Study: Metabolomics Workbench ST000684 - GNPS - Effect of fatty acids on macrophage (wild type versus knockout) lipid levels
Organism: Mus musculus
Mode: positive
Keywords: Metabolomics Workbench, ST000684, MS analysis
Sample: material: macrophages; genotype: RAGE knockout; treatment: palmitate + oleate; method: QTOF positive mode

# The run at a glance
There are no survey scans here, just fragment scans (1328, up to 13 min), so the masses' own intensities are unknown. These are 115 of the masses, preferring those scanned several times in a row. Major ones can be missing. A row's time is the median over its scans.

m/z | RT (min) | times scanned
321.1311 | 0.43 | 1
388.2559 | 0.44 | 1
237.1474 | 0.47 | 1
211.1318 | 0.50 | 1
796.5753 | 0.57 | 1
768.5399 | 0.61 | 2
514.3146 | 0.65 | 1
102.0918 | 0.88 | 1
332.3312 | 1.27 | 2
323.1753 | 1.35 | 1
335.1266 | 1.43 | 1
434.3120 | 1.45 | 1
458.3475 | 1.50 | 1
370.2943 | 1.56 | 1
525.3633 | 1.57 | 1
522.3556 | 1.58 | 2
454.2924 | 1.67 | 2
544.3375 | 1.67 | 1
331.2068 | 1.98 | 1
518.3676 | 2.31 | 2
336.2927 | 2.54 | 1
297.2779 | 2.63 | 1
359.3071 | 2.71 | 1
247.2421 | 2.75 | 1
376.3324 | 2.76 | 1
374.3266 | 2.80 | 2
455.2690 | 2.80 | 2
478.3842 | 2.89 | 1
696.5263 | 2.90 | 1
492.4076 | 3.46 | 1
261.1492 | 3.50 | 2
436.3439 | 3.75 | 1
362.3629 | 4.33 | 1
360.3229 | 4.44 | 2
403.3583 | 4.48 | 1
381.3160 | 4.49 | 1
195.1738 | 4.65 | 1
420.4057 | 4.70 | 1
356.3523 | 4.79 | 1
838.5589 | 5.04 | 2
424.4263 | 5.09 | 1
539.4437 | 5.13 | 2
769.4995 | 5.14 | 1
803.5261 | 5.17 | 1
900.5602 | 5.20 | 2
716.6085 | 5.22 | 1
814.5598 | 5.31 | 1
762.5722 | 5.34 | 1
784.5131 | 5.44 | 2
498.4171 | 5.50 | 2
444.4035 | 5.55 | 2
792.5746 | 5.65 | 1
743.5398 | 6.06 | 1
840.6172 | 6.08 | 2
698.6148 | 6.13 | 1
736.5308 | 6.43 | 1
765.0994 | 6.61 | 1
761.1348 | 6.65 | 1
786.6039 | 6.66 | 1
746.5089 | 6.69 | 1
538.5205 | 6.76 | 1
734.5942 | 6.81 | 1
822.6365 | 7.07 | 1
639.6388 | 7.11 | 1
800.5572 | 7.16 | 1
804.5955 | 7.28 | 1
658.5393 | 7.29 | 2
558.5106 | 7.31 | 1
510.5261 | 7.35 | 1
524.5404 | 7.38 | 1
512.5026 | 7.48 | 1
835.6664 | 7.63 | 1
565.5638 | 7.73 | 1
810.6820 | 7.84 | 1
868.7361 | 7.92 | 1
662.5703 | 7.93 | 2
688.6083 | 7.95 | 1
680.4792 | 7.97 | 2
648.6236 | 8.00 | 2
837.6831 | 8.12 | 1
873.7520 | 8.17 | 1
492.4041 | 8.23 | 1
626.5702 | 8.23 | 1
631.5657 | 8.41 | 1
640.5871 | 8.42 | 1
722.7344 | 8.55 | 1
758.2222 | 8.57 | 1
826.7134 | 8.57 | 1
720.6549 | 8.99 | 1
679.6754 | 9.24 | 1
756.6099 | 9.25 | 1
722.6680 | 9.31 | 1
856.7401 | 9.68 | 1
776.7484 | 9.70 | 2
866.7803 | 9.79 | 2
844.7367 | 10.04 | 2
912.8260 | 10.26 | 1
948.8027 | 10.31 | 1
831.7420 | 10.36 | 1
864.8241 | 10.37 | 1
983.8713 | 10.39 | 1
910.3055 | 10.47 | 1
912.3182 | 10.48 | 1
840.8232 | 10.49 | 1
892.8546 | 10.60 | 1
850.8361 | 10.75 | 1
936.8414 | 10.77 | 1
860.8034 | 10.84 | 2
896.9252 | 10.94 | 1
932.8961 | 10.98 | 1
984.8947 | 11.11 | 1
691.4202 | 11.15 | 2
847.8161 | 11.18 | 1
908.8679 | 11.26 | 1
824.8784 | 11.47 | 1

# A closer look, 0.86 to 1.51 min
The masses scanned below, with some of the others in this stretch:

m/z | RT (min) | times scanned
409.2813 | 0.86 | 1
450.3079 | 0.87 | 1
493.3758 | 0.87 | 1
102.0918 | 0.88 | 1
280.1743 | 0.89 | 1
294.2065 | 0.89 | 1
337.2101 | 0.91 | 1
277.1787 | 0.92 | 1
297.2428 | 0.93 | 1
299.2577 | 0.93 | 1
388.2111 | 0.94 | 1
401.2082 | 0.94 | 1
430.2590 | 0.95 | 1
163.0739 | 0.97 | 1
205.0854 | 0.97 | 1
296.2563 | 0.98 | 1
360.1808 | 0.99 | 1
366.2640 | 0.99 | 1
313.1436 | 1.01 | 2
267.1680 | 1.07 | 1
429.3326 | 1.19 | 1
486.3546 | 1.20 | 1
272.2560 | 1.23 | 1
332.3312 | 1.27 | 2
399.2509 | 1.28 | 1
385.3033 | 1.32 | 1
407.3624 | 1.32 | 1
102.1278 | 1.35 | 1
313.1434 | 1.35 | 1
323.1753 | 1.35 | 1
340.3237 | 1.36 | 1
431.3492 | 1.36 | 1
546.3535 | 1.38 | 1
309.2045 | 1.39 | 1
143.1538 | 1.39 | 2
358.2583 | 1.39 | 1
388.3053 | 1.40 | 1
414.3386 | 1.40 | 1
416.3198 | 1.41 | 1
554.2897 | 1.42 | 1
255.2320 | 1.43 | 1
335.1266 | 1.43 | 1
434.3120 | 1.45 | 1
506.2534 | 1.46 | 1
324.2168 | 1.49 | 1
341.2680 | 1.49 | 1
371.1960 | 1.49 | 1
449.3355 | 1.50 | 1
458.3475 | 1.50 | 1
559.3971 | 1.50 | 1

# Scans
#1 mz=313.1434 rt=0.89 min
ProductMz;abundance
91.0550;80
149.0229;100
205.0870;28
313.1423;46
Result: Tentative formulas, best first: C19H21O4+ 0.87. If right, neutral C19H20O4, [M+H]+. Under C19H21O4+: fragments: 205.0870 C12H13O3+, 149.0229 C8H5O3+, 91.0550 C7H7+.

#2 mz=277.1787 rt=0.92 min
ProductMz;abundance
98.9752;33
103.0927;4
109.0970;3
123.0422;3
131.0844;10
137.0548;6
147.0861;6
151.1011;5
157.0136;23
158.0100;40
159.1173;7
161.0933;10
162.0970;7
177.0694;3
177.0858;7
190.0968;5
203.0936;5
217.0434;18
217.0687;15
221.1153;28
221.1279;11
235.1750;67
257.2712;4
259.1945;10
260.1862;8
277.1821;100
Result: Precursor loses C4H8 to 221.1153. By mass alone: 159.1173 C12H15+.

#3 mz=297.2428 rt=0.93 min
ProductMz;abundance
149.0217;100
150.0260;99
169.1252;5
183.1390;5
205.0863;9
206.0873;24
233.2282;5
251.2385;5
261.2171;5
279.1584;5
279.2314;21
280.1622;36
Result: Ion formula probably C18H33O3+. This ion alone may not settle the call. Much of the strong signal is not assigned to this ion.

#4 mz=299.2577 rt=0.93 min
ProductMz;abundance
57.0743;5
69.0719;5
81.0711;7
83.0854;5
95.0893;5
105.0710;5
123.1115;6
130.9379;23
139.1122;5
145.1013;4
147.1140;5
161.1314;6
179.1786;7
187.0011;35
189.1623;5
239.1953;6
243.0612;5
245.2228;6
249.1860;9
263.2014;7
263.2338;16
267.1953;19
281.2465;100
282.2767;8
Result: Likely formula C18H34O3 ([M+H]+, ion C18H35O3+). This scan alone may not settle the call. Confidence 0.84.
Peak assignments:
- 281.2465 C18H33O2+ (loss of H2O)
- 179.1786 C13H23+
- 161.1314 C12H17+
- 145.1013 C11H13+
- 139.1122 C9H15O+
- 83.0854 C6H11+

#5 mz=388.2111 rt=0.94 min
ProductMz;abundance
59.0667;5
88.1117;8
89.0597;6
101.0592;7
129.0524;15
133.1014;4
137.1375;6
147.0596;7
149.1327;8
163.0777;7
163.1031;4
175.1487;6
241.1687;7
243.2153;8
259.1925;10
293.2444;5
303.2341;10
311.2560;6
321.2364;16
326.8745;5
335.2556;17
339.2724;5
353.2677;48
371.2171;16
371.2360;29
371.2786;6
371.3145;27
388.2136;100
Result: By mass alone: 149.1327 C11H17+, 133.1014 C10H13+, 89.0597 C4H9O2+, 88.1117 C5H14N+.

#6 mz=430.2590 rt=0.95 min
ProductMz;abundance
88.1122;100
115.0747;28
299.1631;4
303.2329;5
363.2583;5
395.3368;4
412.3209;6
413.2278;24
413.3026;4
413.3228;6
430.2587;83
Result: By mass alone: 88.1122 C5H14N+. Tentative formulas, best first: C25H36NO5+ 0.43.

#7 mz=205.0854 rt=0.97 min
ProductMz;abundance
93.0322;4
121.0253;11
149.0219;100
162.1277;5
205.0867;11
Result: Composition C12H13O3+; not identified further. This scan alone may not settle the call.

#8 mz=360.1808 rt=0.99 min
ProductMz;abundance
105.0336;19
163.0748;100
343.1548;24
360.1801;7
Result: Tentatively Di(propylene glycol) dibenzoate, CC(COCC(C)OC(=O)c1ccccc1)OC(=O)c1ccccc1 or a related isomer (C20H22O5, [M+NH4]+). Confidence 0.58.
Peak assignments:
- 360.1801 precursor
- 343.1548 C20H23O5+ (loss of NH3)
- 163.0748 C10H11O2+
- 105.0336 C7H5O+
Chance of each structure for C20H22O5 [M+NH4]+:
- Di(propylene glycol) dibenzoate, CC(COCC(C)OC(=O)c1ccccc1)OC(=O)c1ccccc1 0.40
- 3-(3-benzoyloxypropoxy)propyl benzoate, O=C(OCCCOCCCOC(=O)c1ccccc1)c1ccccc1 0.08
- 2-(2-benzoyloxypropoxy)propyl benzoate, CC(COC(=O)c1ccccc1)OCC(C)OC(=O)c1ccccc1 0.04
- 2-(1-benzoyloxypropan-2-yloxy)propyl benzoate, CC(COC(=O)c1ccccc1)OC(C)COC(=O)c1ccccc1 0.03
- not listed 0.45

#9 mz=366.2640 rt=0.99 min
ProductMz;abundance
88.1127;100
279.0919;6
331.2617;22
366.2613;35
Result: By mass alone: 88.1127 C5H14N+. Tentative formulas, best first: C21H36NO4+ 0.17.

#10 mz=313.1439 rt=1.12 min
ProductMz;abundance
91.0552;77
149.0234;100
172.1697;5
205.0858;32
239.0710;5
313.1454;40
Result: [M+H]+ of C19H20O4; probably Benzyl butyl phthalate, CCCCOC(=O)c1ccccc1C(=O)OCc1ccccc1 or a near isomer. Confidence 0.81. Likely class: Benzene and substituted derivatives.
Peak assignments:
- 313.1454 precursor
- 239.0710 C15H11O3+ (loss of C4H10O)
- 205.0858 C12H13O3+
- 149.0234 C8H5O3+
- 91.0552 C7H7+
Chance of each structure for C19H20O4 [M+H]+:
- Benzyl butyl phthalate, CCCCOC(=O)c1ccccc1C(=O)OCc1ccccc1 0.45
- not listed 0.55

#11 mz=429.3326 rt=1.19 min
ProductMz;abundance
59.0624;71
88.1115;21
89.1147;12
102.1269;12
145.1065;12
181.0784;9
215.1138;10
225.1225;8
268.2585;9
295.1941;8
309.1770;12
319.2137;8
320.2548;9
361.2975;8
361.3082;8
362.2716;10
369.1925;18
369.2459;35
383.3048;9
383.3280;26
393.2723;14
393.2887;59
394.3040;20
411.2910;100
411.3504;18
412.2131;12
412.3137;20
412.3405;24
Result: Precursor loses CH2O2 to 383.3280. By mass alone: 102.1269 C6H16N+, 88.1115 C5H14N+.

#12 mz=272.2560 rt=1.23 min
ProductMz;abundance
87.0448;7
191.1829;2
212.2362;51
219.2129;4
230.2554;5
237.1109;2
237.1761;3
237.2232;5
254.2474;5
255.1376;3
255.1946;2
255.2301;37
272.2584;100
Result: Precursor loses NH3 to 255.2301.

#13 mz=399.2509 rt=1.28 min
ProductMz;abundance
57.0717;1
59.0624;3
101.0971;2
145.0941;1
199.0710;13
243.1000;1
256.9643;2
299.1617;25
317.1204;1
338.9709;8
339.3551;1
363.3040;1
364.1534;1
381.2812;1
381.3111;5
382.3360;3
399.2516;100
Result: Best structure, with high confidence: Tri(butoxyethyl)phosphate, CCCCOCCOP(=O)(OCCOCCCC)OCCOCCCC (C18H39O7P, [M+H]+).

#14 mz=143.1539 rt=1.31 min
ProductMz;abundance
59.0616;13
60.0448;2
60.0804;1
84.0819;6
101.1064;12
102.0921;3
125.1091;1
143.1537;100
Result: Likely formula C8H18N2 ([M+H]+, ion C8H19N2+).

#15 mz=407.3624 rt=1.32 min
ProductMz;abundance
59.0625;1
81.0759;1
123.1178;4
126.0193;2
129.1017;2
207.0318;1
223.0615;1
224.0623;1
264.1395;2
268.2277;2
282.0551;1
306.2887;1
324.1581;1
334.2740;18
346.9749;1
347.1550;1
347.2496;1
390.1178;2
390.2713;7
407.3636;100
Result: By mass alone: 126.0193 C5H4NO3+, 123.1178 C9H15+.

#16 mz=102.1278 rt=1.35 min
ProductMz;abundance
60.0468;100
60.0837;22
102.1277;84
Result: Ion formula probably C6H16N+.

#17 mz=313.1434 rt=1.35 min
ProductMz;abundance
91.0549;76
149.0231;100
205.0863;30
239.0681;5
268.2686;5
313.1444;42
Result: [M+H]+ of C19H20O4; probably Benzyl butyl phthalate, CCCCOC(=O)c1ccccc1C(=O)OCc1ccccc1 or a near isomer. Confidence 0.81. Likely class: Benzene and substituted derivatives.
Peak assignments:
- 313.1444 precursor
- 205.0863 C12H13O3+
- 149.0231 C8H5O3+
- 91.0549 C7H7+
Chance of each structure for C19H20O4 [M+H]+:
- Benzyl butyl phthalate, CCCCOC(=O)c1ccccc1C(=O)OCc1ccccc1 0.45
- not listed 0.55

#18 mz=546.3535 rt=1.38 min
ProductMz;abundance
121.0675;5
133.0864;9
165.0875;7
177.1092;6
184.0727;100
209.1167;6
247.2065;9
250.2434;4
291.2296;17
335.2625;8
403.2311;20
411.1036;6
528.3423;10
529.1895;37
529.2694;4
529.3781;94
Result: Composition C28H53NO7P+; not identified further. This scan alone may not settle the call.

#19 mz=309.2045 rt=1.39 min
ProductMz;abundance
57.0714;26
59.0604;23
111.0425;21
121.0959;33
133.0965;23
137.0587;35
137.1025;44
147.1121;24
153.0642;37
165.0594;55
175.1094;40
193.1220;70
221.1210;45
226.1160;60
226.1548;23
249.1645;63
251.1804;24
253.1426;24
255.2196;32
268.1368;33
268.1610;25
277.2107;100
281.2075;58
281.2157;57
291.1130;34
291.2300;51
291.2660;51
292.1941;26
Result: Precursor loses C4H8 to 253.1426. By mass alone: 147.1121 C6H15N2O2+, 133.0965 C5H13N2O2+, 59.0604 C2H7N2+.

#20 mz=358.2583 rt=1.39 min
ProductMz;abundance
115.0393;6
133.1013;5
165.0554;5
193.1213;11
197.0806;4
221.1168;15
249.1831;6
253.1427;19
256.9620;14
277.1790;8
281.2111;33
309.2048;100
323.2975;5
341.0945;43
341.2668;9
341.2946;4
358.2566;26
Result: Ion formula probably C19H36NO5+. Confidence 0.54.
Peak assignments:
- 358.2566 precursor
- 309.2048 C18H29O4+
- 281.2111 C17H29O3+ (loss of C2H7NO2)
- 277.1790 C17H25O3+
- 249.1831 C16H25O2+
- 193.1213 C12H17O2+
- 165.0554 C9H9O3+
- 133.1013 C10H13+
- 115.0393 C5H7O3+

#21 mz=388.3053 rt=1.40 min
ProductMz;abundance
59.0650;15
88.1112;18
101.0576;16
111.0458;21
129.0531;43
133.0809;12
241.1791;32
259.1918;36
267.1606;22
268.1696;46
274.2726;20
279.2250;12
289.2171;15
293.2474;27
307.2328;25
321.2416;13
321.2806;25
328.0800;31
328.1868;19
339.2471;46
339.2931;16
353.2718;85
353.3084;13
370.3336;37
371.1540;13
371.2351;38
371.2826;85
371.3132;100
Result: By mass alone: 88.1112 C5H14N+.

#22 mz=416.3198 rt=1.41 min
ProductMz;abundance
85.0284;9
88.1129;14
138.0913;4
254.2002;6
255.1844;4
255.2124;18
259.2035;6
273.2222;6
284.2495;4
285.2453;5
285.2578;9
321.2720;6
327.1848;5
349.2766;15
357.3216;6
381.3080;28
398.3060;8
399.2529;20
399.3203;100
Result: Ion formula probably C23H46NO3S+.

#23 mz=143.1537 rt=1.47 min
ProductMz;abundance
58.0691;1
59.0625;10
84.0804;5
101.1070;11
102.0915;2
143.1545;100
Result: Likely formula C8H18N2 ([M+H]+, ion C8H19N2+). Confidence 0.87. Likely class: Organonitrogen compounds.
Peak assignments:
- 143.1545 precursor
- 101.1070 C5H13N2+ (loss of C3H6)
- 84.0804 C5H10N+ (loss of C3H9N)
Chance of each structure for C8H18N2 [M+H]+:
- N,N'-di(propan-2-yl)ethene-1,2-diamine, CC(C)NC=CNC(C)C 0.06
- N,N'-di(propan-2-yl)ethanimidamide, CC(=NC(C)C)NC(C)C 0.06
- not listed 0.88

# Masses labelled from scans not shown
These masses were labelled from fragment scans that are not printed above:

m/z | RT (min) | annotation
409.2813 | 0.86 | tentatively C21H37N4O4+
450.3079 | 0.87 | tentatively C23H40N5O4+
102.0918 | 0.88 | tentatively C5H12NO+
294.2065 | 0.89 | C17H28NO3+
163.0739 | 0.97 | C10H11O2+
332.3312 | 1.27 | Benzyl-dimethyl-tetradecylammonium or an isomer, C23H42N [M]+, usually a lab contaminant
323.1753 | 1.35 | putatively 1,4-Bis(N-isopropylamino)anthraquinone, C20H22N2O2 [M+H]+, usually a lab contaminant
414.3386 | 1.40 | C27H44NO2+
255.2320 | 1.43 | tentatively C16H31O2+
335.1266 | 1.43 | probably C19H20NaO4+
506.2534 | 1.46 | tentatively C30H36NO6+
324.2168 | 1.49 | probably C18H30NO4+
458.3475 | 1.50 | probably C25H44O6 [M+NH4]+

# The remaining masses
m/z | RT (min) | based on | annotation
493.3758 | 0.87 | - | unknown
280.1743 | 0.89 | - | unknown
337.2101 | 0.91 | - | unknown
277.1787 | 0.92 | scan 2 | unknown
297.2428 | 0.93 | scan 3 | tentatively C18H33O3+ (the spectrum may be mixed)
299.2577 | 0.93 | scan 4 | probably C18H34O3 [M+H]+
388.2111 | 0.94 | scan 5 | unknown
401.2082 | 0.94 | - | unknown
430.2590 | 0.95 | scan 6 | unknown
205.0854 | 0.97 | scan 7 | probably C12H13O3+
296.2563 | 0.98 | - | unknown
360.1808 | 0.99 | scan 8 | tentatively Di(propylene glycol) dibenzoate or an isomer, C20H22O5 [M+NH4]+, usually a lab contaminant
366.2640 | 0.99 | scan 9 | unknown
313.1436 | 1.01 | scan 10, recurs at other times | likely Benzyl butyl phthalate or an isomer, C19H20O4 [M+H]+, usually a lab contaminant (perhaps background, or a peak's tail)
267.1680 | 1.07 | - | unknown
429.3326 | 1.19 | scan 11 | unknown
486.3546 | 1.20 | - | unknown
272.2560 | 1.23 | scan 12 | unknown
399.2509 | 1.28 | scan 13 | likely Tri(butoxyethyl)phosphate, C18H39O7P [M+H]+, usually a lab contaminant
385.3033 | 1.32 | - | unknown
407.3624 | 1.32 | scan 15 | unknown
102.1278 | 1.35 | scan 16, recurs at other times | tentatively C6H16N+ (perhaps background, or a peak's tail)
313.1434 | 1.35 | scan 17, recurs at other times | likely Benzyl butyl phthalate or an isomer, C19H20O4 [M+H]+, usually a lab contaminant (perhaps background, or a peak's tail)
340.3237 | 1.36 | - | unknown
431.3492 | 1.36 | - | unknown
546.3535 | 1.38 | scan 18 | probably C28H53NO7P+
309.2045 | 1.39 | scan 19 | unknown
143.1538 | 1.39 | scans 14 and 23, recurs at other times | probably C8H18N2 [M+H]+ (perhaps background, or a peak's tail)
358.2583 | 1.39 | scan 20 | tentatively C19H36NO5+
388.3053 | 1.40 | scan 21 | unknown
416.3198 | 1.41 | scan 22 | tentatively C23H46NO3S+
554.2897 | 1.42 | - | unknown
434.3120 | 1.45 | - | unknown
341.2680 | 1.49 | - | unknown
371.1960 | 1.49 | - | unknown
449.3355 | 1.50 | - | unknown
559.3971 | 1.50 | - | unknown